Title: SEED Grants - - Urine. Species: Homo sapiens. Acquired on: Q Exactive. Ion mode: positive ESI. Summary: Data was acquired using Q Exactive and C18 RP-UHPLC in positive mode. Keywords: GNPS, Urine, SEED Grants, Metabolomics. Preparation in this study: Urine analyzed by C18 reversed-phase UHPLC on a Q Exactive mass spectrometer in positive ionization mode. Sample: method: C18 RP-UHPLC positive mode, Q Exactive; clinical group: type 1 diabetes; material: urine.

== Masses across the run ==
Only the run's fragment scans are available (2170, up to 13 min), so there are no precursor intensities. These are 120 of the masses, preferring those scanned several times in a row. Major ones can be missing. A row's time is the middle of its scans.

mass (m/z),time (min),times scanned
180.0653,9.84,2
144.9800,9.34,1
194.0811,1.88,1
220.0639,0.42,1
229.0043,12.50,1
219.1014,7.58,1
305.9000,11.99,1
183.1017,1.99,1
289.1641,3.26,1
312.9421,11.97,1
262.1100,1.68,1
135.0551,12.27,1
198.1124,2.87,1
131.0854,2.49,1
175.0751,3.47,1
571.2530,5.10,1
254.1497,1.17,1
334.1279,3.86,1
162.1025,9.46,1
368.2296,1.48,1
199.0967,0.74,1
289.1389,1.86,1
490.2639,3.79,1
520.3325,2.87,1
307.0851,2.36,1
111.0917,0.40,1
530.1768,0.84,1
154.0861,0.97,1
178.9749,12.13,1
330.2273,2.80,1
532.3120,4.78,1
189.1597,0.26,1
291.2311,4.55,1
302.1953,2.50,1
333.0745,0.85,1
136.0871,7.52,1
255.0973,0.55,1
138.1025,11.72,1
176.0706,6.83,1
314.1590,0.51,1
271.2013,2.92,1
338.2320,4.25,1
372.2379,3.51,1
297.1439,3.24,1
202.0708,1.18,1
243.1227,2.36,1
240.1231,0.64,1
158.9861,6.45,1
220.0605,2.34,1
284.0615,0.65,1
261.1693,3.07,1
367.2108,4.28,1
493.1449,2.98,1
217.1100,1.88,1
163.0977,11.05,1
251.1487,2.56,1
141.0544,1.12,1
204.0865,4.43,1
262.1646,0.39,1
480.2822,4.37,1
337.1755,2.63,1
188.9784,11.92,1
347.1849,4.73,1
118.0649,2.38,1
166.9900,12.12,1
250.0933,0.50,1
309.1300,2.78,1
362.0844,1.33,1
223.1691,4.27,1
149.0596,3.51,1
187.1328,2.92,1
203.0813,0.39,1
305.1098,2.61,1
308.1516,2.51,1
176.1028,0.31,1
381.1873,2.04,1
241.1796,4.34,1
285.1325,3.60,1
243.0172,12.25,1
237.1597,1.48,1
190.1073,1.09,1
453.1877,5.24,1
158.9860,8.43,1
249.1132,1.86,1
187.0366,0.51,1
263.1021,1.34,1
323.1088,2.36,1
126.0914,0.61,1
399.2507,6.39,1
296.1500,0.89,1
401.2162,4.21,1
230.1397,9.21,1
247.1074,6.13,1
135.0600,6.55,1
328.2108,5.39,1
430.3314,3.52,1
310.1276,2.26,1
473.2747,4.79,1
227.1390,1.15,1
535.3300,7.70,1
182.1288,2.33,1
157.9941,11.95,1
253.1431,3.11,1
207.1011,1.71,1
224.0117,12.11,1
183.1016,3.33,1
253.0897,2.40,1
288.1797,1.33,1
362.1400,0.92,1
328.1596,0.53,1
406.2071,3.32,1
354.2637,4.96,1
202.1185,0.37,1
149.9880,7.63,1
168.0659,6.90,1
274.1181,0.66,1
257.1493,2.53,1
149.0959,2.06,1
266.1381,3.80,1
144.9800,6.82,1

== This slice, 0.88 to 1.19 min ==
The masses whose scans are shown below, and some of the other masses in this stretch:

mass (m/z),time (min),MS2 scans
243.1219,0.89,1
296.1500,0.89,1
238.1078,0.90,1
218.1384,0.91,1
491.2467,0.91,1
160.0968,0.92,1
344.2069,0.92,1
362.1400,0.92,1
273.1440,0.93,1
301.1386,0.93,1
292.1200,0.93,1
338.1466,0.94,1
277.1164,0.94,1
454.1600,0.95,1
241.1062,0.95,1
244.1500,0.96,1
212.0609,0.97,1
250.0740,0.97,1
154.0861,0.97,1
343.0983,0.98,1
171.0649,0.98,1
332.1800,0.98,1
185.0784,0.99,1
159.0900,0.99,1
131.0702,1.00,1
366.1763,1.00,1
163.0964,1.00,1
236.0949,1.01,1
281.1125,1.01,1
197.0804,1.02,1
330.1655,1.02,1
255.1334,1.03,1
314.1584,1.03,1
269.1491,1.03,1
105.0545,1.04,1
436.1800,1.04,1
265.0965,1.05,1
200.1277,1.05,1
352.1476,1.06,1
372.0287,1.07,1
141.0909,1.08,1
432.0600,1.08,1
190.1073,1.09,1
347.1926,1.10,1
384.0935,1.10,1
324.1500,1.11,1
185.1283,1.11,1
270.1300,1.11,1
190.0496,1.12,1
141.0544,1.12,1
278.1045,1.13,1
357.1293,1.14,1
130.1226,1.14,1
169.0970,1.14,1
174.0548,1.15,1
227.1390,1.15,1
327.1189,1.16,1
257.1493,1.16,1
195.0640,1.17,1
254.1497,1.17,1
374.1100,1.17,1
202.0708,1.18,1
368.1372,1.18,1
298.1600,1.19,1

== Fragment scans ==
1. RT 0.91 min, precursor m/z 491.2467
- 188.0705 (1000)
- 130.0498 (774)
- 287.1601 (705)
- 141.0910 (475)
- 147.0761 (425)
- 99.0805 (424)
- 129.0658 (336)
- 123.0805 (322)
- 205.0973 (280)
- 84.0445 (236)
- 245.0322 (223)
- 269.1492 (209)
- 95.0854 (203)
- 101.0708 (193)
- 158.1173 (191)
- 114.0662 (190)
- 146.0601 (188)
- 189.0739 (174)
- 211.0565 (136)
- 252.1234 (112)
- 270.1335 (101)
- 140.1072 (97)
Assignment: Ion C24H35N4O7+, likely [M+H]+ of C24H34N4O7; structure open. (p = 0.80). Class: Carboxylic acids and derivatives.
Peaks: 287.1601: C13H23N2O5+ | 270.1335: C13H20NO5+ | 269.1492: C13H21N2O4+ | 252.1234: C13H18NO4+ | 245.0322: C12H7NO5+• | 211.0565: C5H11N2O7+ | 205.0973: C11H13N2O2+ | 188.0705: C11H10NO2+ | 158.1173: C8H16NO2+ | 147.0761: C5H11N2O3+ | 146.0601: C9H8NO+ | 141.0910: C8H13O2+ | 140.1072: C8H14NO+ | 130.0498: C5H8NO3+ | 129.0658: C5H9N2O2+ | 123.0805: C8H11O+ | 114.0662: C4H8N3O+ | 101.0708: C4H9N2O+ | 99.0805: C6H11O+ | 95.0854: C7H11+ | 84.0445: C4H6NO+

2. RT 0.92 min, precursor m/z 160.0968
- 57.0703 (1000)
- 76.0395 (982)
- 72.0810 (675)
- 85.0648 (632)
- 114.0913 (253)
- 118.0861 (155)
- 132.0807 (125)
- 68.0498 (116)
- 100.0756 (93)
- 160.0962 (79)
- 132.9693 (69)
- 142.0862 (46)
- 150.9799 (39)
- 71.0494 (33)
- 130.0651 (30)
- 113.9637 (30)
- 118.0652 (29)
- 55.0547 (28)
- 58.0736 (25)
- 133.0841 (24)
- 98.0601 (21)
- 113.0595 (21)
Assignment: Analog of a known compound (CCCCC(=O)NC(CCC)C(=O)O); mass difference -42.0470, -C3H6. That gives C7H13NO3 ([M+H]+). The scaffold is a hypothesis.
Peaks: 160.0962: C7H14NO3+ (precursor) | 142.0862: C7H12NO2+ loss of H2O | 118.0861: C5H12NO2+ loss of C2H2O | 114.0913: C6H12NO+ loss of CH2O2 | 85.0648: C5H9O+ loss of C2H5NO2 | 76.0395: C2H6NO2+ loss of C5H8O | 72.0810: C4H10N+ loss of C3H4O3 | 57.0703: C4H9+ | 55.0547: C4H7+

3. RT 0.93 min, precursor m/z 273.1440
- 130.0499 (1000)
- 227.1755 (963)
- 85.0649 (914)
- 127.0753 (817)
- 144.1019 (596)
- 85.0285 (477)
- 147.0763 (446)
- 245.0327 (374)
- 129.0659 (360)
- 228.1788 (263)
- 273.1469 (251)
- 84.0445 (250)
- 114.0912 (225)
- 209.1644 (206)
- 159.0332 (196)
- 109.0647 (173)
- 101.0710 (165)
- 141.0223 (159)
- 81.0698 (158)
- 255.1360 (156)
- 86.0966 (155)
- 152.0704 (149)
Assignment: Ion C12H21N2O5+, likely [M+H]+ of C12H20N2O5; structure open. (p = 0.98). Class: Carboxylic acids and derivatives.
Peaks: 273.1469: C12H21N2O5+ (precursor) | 152.0704: C8H10NO2+ | 147.0763: C5H11N2O3+ | 144.1019: C7H14NO2+ | 130.0499: C5H8NO3+ | 129.0659: C5H9N2O2+ | 127.0753: C7H11O2+ | 114.0912: C6H12NO+ | 109.0647: C7H9O+ | 101.0710: C4H9N2O+ | 86.0966: C5H12N+ | 85.0649: C5H9O+ | 85.0285: C4H5O2+ | 84.0445: C4H6NO+ | 81.0698: C6H9+

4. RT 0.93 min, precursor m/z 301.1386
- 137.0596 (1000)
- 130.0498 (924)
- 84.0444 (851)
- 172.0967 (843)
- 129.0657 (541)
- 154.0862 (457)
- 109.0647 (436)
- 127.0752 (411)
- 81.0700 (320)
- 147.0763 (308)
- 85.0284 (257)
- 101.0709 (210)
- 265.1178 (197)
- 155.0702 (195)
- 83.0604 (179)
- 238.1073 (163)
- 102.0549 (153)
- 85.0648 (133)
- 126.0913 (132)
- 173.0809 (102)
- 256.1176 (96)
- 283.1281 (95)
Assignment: Ion C13H21N2O6+, likely [M+H]+ of C13H20N2O6; structure open. (p = 0.94). Class: Carboxylic acids and derivatives.
Peaks: 283.1281: C13H19N2O5+ loss of H2O | 265.1178: C13H17N2O4+ loss of 2 H2O | 256.1176: C12H18NO5+ loss of CH3NO | 238.1073: C12H16NO4+ loss of CH5NO2 | 173.0809: C8H13O4+ | 172.0967: C8H14NO3+ | 155.0702: C8H11O3+ | 154.0862: C8H12NO2+ | 147.0763: C5H11N2O3+ | 137.0596: C8H9O2+ | 130.0498: C5H8NO3+ | 129.0657: C5H9N2O2+ | 127.0752: C7H11O2+ | 126.0913: C7H12NO+ | 109.0647: C7H9O+ | 102.0549: C4H8NO2+ | 101.0709: C4H9N2O+ | 85.0648: C5H9O+ | 85.0284: C4H5O2+ | 84.0444: C4H6NO+ | 83.0604: C4H7N2+ | 81.0700: C6H9+

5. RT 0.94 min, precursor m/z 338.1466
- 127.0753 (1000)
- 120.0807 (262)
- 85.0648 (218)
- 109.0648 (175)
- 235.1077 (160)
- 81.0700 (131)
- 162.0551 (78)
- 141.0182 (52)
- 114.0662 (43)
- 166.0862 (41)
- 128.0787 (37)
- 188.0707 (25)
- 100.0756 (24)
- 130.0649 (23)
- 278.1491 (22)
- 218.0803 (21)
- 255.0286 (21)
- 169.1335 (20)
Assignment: Ion formula C13H24NO9+; adduct and structure open. (p = 0.95).
Peaks: 166.0862: C9H12NO2+ | 162.0551: C9H8NO2+ | 141.0182: C6H5O4+ | 127.0753: C7H11O2+ | 109.0648: C7H9O+ | 85.0648: C5H9O+ | 81.0700: C6H9+

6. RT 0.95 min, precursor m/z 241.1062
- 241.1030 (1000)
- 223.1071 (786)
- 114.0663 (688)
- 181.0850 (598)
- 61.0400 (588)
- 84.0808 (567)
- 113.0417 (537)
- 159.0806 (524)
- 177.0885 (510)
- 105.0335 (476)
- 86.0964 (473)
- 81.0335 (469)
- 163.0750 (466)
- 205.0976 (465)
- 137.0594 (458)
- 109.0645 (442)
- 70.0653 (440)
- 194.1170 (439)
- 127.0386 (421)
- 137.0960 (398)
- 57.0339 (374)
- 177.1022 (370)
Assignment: Precursor loses C2H4O2 to 181.0850, C5H8O4 to 109.0645. By mass alone: 86.0964 C5H12N+, 84.0808 C5H10N+, 81.0335 C5H5O+, 70.0653 C4H8N+, 57.0339 C3H5O+. Formula: undetermined. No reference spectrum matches.

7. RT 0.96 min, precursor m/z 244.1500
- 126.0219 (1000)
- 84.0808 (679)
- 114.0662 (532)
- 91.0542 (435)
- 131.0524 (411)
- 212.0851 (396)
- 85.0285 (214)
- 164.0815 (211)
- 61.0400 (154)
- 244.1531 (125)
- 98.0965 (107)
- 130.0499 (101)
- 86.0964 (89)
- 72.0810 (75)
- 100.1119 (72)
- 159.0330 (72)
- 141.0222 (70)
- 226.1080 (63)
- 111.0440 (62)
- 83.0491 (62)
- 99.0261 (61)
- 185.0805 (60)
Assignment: By mass alone: 100.1119 C6H14N+, 86.0964 C5H12N+. Formula: undetermined. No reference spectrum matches.

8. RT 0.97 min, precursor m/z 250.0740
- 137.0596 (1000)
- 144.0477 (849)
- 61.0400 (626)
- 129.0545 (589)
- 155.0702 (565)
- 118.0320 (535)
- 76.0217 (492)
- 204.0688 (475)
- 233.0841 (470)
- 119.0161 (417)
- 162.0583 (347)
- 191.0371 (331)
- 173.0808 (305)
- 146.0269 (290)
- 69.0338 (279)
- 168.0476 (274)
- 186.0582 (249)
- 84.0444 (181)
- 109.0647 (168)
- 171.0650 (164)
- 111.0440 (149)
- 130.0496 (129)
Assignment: Ion C9H16NO5S+, likely [M+H]+ of C9H15NO5S; structure open. (p = 0.99). Class: Carboxylic acids and derivatives.
Peaks: 204.0688: C8H14NO3S+ loss of CH2O2 | 191.0371: C7H11O4S+ loss of C2H5NO | 186.0582: C8H12NO2S+ loss of CH2O2 + H2O | 173.0808: C8H13O4+ loss of CH3NOS | 171.0650: C8H11O4+ loss of CH5NOS | 168.0476: C8H10NOS+ | 162.0583: C6H12NO2S+ loss of C3H4O3 | 155.0702: C8H11O3+ loss of CH5NO2S | 146.0269: C5H8NO2S+ | 144.0477: C6H10NOS+ | 137.0596: C8H9O2+ | 130.0496: C5H8NO3+ | 129.0545: C6H9O3+ | 119.0161: C4H7O2S+ | 118.0320: C4H8NOS+ | 111.0440: C6H7O2+ | 109.0647: C7H9O+ | 84.0444: C4H6NO+ | 76.0217: C2H6NS+ | 69.0338: C4H5O+
Possible structures for C9H15NO5S [M+H]+ (probability): CC(=O)NC(CSCC(C)C(=O)O)C(=O)O, p=16% | 3-[(2R)-2-acetamido-2-carboxyethyl]sulfanylbutanoic acid, CC(=O)NC(CSC(C)CC(=O)O)C(=O)O, p=10% | something else, p=74%

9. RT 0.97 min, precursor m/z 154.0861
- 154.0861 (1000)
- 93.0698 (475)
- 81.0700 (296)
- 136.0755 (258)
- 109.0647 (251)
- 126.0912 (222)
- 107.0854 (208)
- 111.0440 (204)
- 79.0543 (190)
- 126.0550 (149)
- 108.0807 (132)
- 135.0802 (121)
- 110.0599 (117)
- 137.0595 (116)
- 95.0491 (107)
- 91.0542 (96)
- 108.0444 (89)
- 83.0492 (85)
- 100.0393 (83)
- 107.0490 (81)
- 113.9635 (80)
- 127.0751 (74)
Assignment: Tentative composition C8H12NO2+. (p = 0.89).
Peaks: 154.0861: C8H12NO2+ (precursor) | 137.0595: C8H9O2+ loss of NH3 | 136.0755: C8H10NO+ loss of H2O | 127.0751: C7H11O2+ loss of HCN | 126.0912: C7H12NO+ loss of CO | 126.0550: C6H8NO2+ loss of C2H4 | 111.0440: C6H7O2+ loss of C2H5N | 110.0599: C6H8NO+ loss of C2H4O | 109.0647: C7H9O+ loss of CH3NO | 108.0807: C7H10N+ loss of CH2O2 | 108.0444: C6H6NO+ loss of C2H6O | 107.0490: C7H7O+ loss of CH5NO | 100.0393: C4H6NO2+ loss of C4H6 | 95.0491: C6H7O+ loss of C2H5NO | 93.0698: C7H9+ loss of CH3NO2 | 91.0542: C7H7+ loss of CH5NO2 | 83.0492: C5H7O+ loss of C3H5NO | 81.0700: C6H9+ loss of C2H3NO2 | 79.0543: C6H7+ loss of C2H5NO2

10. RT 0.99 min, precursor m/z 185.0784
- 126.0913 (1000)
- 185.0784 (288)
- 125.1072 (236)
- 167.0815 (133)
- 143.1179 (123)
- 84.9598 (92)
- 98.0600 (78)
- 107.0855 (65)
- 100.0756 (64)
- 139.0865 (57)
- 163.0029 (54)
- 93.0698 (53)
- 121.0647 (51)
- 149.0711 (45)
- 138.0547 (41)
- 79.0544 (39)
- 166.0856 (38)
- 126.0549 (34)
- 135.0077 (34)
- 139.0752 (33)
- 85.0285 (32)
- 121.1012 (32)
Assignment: Ion formula C7H14NaO4+; adduct and structure open. This ion alone may not settle the call. Much of the strong signal is not assigned to this ion.

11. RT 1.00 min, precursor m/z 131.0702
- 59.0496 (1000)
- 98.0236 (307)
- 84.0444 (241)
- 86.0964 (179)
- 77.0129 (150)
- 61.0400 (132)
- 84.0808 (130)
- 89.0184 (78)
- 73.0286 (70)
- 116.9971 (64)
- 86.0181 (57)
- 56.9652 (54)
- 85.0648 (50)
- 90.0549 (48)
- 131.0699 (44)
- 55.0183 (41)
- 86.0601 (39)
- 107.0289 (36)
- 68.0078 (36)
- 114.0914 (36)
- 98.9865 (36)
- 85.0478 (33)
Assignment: By mass alone: 84.0444 C4H6NO+, 73.0286 C3H5O2+, 59.0496 C3H7O+. Formula: undetermined. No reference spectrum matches.

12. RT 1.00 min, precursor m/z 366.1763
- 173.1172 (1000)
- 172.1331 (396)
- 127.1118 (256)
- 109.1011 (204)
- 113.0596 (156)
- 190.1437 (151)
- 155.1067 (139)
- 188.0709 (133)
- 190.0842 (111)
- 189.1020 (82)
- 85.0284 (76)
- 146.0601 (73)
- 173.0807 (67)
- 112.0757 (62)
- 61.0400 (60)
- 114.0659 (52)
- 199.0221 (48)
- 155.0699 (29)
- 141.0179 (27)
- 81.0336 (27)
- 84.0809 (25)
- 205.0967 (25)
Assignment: Precursor loses C6H8O6 to 190.1437. By mass alone: 155.1067 C9H15O2+, 127.1118 C8H15O+, 112.0757 C6H10NO+, 109.1011 C8H13+, 85.0284 C4H5O2+. Formula: undetermined. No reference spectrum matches.

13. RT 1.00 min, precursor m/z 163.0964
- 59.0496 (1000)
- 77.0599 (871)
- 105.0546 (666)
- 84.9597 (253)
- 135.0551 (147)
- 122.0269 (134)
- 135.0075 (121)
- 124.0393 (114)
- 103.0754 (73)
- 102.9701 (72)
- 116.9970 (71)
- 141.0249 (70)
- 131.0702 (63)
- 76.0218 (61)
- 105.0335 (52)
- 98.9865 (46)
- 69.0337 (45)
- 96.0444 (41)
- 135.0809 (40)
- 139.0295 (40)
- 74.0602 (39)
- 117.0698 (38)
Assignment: Ion C7H15O4+, likely [M+H]+ of C7H14O4; structure open. (p = 0.99).
Peaks: 131.0702: C6H11O3+ loss of CH4O | 105.0546: C4H9O3+ loss of C3H6O | 103.0754: C5H11O2+ loss of C2H4O2 | 77.0599: C3H9O2+ loss of C4H6O2 | 69.0337: C4H5O+ | 59.0496: C3H7O+

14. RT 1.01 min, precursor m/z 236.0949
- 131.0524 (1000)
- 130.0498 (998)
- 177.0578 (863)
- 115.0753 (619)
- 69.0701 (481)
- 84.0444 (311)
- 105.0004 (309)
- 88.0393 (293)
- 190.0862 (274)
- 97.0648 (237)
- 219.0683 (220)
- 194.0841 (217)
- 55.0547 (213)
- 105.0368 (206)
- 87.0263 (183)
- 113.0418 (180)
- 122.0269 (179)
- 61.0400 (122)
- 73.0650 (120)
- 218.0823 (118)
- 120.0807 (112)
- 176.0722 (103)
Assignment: Ion C9H18NO4S+, likely [M+H]+ of C9H17NO4S; structure open. (p = 0.96). Class: Carboxylic acids and derivatives.
Peaks: 219.0683: C9H15O4S+ loss of NH3 | 194.0841: C7H16NO3S+ loss of C2H2O | 177.0578: C7H13O3S+ loss of C2H5NO | 131.0524: C6H11OS+ | 130.0498: C5H8NO3+ | 122.0269: C3H8NO2S+ | 120.0807: C8H10N+ | 115.0753: C6H11O2+ | 113.0418: C6H9S+ | 105.0368: C4H9OS+ | 105.0004: C3H5O2S+ | 97.0648: C6H9O+ | 88.0393: C3H6NO2+ | 87.0263: C4H7S+ | 84.0444: C4H6NO+ | 73.0650: C4H9O+ | 69.0701: C5H9+ | 55.0547: C4H7+
Possible structures for C9H17NO4S [M+H]+ (probability): 2-acetamido-3-(4-hydroxybutan-2-ylsulfanyl)propanoic acid, CC(=O)NC(CSC(C)CCO)C(=O)O, p=12% | CC(=O)NC(CSCC(C)CO)C(=O)O, p=5% | something else, p=83%

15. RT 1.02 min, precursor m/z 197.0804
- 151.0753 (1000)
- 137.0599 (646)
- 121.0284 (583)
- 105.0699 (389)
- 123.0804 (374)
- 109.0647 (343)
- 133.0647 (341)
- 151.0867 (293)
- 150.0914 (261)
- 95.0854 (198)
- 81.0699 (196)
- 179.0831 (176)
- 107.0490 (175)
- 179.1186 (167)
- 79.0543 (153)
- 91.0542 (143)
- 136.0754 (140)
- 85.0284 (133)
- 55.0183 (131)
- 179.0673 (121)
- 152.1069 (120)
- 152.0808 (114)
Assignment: Ion C10H13O4+, likely [M+H]+ of C10H12O4; structure open. (p = 0.96).
Peaks: 151.0753: C9H11O2+ loss of CH2O2 | 137.0599: C8H9O2+ loss of C2H4O2 | 133.0647: C9H9O+ loss of CH2O2 + H2O | 123.0804: C8H11O+ loss of C2H2O3 | 121.0284: C7H5O2+ loss of C3H8O2 | 109.0647: C7H9O+ loss of C3H4O3 | 107.0490: C7H7O+ loss of C3H6O3 | 105.0699: C8H9+ loss of C2H4O4 | 95.0854: C7H11+ | 91.0542: C7H7+ | 85.0284: C4H5O2+ | 81.0699: C6H9+ | 79.0543: C6H7+ | 55.0183: C3H3O+

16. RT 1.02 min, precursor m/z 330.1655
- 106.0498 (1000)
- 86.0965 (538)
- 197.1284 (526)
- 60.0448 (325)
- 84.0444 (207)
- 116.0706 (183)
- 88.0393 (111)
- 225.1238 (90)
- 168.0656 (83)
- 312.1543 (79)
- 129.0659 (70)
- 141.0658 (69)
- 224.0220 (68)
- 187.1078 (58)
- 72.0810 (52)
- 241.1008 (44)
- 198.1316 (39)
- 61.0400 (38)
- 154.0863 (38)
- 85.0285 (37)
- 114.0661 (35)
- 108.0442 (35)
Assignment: Ion formula C14H24N3O6+; adduct and structure open. (p = 0.97).
Peaks: 312.1543: C14H22N3O5+ loss of H2O | 225.1238: C11H17N2O3+ | 197.1284: C10H17N2O2+ | 187.1078: C8H15N2O3+ | 168.0656: C8H10NO3+ | 141.0658: C6H9N2O2+ | 129.0659: C5H9N2O2+ | 116.0706: C5H10NO2+ | 106.0498: C3H8NO3+ | 88.0393: C3H6NO2+ | 86.0965: C5H12N+ | 84.0444: C4H6NO+ | 72.0810: C4H10N+ | 60.0448: C2H6NO+

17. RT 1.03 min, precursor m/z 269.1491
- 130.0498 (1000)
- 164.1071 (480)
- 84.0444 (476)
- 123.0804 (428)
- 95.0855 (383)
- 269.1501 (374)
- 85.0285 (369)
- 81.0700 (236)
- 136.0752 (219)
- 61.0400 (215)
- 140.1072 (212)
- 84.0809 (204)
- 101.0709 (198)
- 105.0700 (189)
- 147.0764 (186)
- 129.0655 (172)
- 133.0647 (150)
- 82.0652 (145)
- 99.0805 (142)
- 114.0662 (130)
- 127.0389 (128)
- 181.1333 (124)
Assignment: Ion C13H21N2O4+, likely [M+H]+ of C13H20N2O4; structure open. (p = 0.79). Class: Carboxylic acids and derivatives.
Peaks: 269.1501: C13H21N2O4+ (precursor) | 181.1333: C10H17N2O+ loss of C3H4O3 | 164.1071: C10H14NO+ | 147.0764: C5H11N2O3+ | 140.1072: C8H14NO+ | 136.0752: C8H10NO+ | 133.0647: C9H9O+ | 130.0498: C5H8NO3+ | 129.0655: C5H9N2O2+ | 127.0389: C6H7O3+ | 123.0804: C8H11O+ | 105.0700: C8H9+ | 101.0709: C4H9N2O+ | 99.0805: C6H11O+ | 95.0855: C7H11+ | 85.0285: C4H5O2+ | 84.0809: C5H10N+ | 84.0444: C4H6NO+ | 82.0652: C5H8N+ | 81.0700: C6H9+

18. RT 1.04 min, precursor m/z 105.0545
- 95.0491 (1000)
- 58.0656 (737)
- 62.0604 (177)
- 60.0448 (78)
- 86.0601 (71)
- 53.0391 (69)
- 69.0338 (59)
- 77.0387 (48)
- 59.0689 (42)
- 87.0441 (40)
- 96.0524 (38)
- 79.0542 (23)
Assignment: Ion C4H9O3+, likely [M+H]+ of C4H8O3; structure open. Much of the strong signal is not assigned to this ion.

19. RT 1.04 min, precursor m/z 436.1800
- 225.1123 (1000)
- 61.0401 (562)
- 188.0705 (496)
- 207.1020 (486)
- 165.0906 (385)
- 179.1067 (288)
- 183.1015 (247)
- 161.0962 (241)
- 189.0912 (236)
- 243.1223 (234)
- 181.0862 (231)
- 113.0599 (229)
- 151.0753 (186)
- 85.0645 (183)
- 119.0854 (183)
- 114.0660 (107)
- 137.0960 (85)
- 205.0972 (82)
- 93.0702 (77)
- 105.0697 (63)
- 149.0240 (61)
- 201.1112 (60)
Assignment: Ion formula C18H30NO11+; adduct and structure open. (p = 0.99).
Peaks: 243.1223: C12H19O5+ | 225.1123: C12H17O4+ | 207.1020: C12H15O3+ | 201.1112: C10H17O4+ | 189.0912: C12H13O2+ | 188.0705: C11H10NO2+ | 183.1015: C10H15O3+ | 181.0862: C10H13O3+ | 179.1067: C11H15O2+ | 165.0906: C10H13O2+ | 161.0962: C11H13O+ | 151.0753: C9H11O2+ | 149.0240: C8H5O3+ | 137.0960: C9H13O+ | 119.0854: C9H11+ | 113.0599: C6H9O2+ | 105.0697: C8H9+ | 93.0702: C7H9+ | 85.0645: C5H9O+

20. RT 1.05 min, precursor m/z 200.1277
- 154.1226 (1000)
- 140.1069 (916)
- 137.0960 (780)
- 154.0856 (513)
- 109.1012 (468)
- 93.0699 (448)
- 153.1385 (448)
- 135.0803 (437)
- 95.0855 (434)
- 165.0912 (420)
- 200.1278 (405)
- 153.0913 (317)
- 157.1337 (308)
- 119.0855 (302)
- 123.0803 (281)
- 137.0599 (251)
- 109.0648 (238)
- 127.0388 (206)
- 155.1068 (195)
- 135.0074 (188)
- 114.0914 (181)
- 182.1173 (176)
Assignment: Ion formula C10H18NO3+; adduct and structure open. (p = 1.00).
Peaks: 200.1278: C10H18NO3+ (precursor) | 182.1173: C10H16NO2+ loss of H2O | 165.0912: C10H13O2+ loss of H2O + NH3 | 155.1068: C9H15O2+ loss of CH3NO | 154.1226: C9H16NO+ loss of CH2O2 | 154.0856: C8H12NO2+ loss of C2H6O | 153.0913: C9H13O2+ loss of CH5NO | 137.0960: C9H13O+ loss of CH5NO2 | 137.0599: C8H9O2+ | 135.0803: C9H11O+ | 127.0388: C6H7O3+ loss of C4H11N | 123.0803: C8H11O+ loss of C2H7NO2 | 119.0855: C9H11+ | 109.1012: C8H13+ loss of C2H5NO3 | 109.0648: C7H9O+ loss of C3H9NO2 | 95.0855: C7H11+ | 93.0699: C7H9+

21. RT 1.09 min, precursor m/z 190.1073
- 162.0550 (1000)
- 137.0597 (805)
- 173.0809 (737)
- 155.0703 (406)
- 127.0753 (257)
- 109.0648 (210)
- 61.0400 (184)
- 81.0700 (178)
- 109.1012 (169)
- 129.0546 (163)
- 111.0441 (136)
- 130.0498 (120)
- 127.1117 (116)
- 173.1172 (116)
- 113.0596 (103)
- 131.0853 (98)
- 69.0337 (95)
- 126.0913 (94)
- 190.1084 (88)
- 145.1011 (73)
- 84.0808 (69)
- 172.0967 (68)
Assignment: Ion C8H16NO4+, likely [M+NH4]+ of C8H12O4; structure open. (p = 0.93).
Peaks: 190.1084: C8H16NO4+ (precursor) | 173.0809: C8H13O4+ loss of NH3 | 172.0967: C8H14NO3+ loss of H2O | 155.0703: C8H11O3+ loss of H2O + NH3 | 137.0597: C8H9O2+ loss of 2 H2O + NH3 | 129.0546: C6H9O3+ loss of C2H7NO | 127.0753: C7H11O2+ loss of CH5NO2 | 113.0596: C6H9O2+ loss of C2H7NO2 | 111.0441: C6H7O2+ | 109.0648: C7H9O+ | 81.0700: C6H9+ | 69.0337: C4H5O+

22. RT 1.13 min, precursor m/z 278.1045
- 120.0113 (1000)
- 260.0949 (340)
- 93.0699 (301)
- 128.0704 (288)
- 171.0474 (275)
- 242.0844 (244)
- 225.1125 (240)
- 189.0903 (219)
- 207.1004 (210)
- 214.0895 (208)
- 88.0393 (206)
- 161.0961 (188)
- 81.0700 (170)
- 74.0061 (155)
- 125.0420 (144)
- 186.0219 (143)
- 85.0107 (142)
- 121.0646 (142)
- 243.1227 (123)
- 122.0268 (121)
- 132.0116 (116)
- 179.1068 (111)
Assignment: Tentative composition C11H20NO5S+. (p = 0.61).
Peaks: 260.0949: C11H18NO4S+ loss of H2O | 242.0844: C11H16NO3S+ loss of 2 H2O | 214.0895: C10H16NO2S+ loss of CH2O2 + H2O | 179.1068: C11H15O2+ | 171.0474: C8H11O2S+ | 132.0116: C4H6NO2S+ | 128.0704: C6H10NO2+ | 125.0420: C7H9S+ | 122.0268: C3H8NO2S+ | 121.0646: C8H9O+ | 120.0113: C3H6NO2S+ | 93.0699: C7H9+ | 88.0393: C3H6NO2+ | 85.0107: C4H5S+ | 81.0700: C6H9+ | 74.0061: C2H4NS+

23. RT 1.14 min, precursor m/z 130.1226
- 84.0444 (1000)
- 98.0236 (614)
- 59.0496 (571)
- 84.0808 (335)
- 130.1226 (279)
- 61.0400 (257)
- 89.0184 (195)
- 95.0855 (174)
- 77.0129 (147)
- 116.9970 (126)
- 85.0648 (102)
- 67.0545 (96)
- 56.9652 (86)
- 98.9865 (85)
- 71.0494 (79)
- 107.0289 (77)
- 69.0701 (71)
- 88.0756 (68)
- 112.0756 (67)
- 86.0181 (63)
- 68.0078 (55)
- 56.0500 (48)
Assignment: Ion C7H16NO+, likely [M+H]+ of C7H15NO; structure open. Much of the strong signal is not assigned to this ion.

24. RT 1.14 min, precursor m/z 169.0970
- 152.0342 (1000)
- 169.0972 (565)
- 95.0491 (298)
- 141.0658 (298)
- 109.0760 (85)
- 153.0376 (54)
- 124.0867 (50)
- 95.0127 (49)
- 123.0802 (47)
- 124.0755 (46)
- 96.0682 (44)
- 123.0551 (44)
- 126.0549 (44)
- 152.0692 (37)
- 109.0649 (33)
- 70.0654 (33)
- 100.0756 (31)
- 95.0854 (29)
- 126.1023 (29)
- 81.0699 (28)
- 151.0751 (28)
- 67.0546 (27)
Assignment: Ion C8H13N2O2+, likely [M+H]+ of C8H12N2O2; structure open.

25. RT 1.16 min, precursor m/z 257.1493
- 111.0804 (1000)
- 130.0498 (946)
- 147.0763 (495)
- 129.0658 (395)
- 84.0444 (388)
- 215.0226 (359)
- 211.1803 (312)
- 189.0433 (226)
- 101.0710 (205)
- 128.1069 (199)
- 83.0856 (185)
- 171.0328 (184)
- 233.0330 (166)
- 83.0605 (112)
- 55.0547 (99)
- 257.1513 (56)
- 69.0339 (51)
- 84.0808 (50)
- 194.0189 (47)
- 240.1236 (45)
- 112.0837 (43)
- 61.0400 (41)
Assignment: Ion C12H21N2O4+, likely [M+H]+ of C12H20N2O4; structure open. (p = 0.71). Class: Carboxylic acids and derivatives.
Peaks: 257.1513: C12H21N2O4+ (precursor) | 240.1236: C12H18NO4+ loss of NH3 | 147.0763: C5H11N2O3+ | 130.0498: C5H8NO3+ | 129.0658: C5H9N2O2+ | 128.1069: C7H14NO+ | 111.0804: C7H11O+ | 101.0710: C4H9N2O+ | 84.0808: C5H10N+ | 84.0444: C4H6NO+ | 83.0856: C6H11+ | 83.0605: C4H7N2+ | 69.0339: C4H5O+ | 55.0547: C4H7+
Possible structures for C12H20N2O4 [M+H]+ (probability): N(2)-[(2E)-3-methylhex-2-enoyl]-glutamine, CCCC(C)=CC(=O)NC(CCC(N)=O)C(=O)O, p=17% | 5-amino-2-(hept-2-enoylamino)-5-oxopentanoic acid, CCCCC=CC(=O)NC(CCC(N)=O)C(=O)O (in silico), p=6% | something else, p=77%

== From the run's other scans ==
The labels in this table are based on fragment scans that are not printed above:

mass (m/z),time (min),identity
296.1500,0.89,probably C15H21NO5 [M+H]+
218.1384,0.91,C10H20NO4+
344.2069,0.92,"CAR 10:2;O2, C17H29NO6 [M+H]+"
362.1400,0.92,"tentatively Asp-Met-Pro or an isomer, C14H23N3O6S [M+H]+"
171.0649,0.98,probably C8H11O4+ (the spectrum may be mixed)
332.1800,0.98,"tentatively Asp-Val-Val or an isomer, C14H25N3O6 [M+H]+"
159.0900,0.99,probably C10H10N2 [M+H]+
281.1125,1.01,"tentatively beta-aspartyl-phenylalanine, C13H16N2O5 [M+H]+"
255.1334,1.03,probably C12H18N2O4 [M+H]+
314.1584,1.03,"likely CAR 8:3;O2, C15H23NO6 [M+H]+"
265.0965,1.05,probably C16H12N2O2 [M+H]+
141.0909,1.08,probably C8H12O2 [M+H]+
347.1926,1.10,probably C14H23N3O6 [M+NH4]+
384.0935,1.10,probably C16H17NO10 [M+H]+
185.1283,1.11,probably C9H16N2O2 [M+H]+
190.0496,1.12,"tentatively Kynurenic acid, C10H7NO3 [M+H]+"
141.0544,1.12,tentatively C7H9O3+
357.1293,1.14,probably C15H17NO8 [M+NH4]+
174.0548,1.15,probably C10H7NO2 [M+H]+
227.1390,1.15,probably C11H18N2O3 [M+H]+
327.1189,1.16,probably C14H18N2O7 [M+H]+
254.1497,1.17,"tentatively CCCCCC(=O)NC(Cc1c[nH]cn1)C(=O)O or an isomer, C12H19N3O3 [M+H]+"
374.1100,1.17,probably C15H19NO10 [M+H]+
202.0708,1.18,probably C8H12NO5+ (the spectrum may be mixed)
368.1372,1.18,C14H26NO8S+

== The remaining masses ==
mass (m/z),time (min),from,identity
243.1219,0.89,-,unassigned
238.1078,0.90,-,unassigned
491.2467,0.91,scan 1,probably C24H34N4O7 [M+H]+
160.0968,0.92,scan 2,probably C7H13NO3 [M+H]+
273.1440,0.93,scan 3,probably C12H20N2O5 [M+H]+
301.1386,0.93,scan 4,probably C13H20N2O6 [M+H]+
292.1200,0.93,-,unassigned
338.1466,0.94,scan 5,C13H24NO9+
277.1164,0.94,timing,probably [M+Na]+ of the molecule that gives 255.1334 (C12H18N2O4)
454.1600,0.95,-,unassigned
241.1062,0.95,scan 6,unassigned
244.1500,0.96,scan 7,unassigned
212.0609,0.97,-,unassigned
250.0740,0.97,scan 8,probably C9H15NO5S [M+H]+
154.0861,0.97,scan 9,tentatively C8H12NO2+
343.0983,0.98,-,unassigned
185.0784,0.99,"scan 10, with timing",probably [M+Na]+ of the molecule that gives 163.0964 (C7H14O4)
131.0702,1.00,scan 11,unassigned
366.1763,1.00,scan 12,unassigned
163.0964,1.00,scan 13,probably C7H14O4 [M+H]+
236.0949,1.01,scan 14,probably C9H17NO4S [M+H]+
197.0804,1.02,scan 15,probably C10H12O4 [M+H]+
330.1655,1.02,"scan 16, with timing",probably [M+H]+ of the molecule that gives 347.1926 (C14H23N3O6)
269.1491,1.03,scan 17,probably C13H20N2O4 [M+H]+
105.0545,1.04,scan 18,probably C4H8O3 [M+H]+ (the spectrum may be mixed)
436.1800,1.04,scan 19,C18H30NO11+
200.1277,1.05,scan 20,C10H18NO3+
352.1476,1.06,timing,probably [M+Na]+ of the molecule that gives 347.1926 (C14H23N3O6)
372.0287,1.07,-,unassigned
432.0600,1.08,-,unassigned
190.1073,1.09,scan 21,probably C8H12O4 [M+NH4]+
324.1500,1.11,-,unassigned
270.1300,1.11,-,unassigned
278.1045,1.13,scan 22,tentatively C11H20NO5S+
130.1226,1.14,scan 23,probably C7H15NO [M+H]+ (the spectrum may be mixed)
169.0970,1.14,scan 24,probably C8H12N2O2 [M+H]+
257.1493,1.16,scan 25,probably C12H20N2O4 [M+H]+
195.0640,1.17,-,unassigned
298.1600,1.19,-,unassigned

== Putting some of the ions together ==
- At 1.00 min, 2 masses probably come from one molecule, C7H14O4: 163.0964 [M+H]+ and 185.0784 [M+Na]+.
- At 1.03 min, 2 masses probably come from one molecule, C12H18N2O4: 255.1334 [M+H]+ and 277.1164 [M+Na]+.
- At 1.10 min, 3 masses probably come from one molecule, C14H23N3O6: 347.1926 [M+NH4]+, 330.1655 [M+H]+ and 352.1476 [M+Na]+.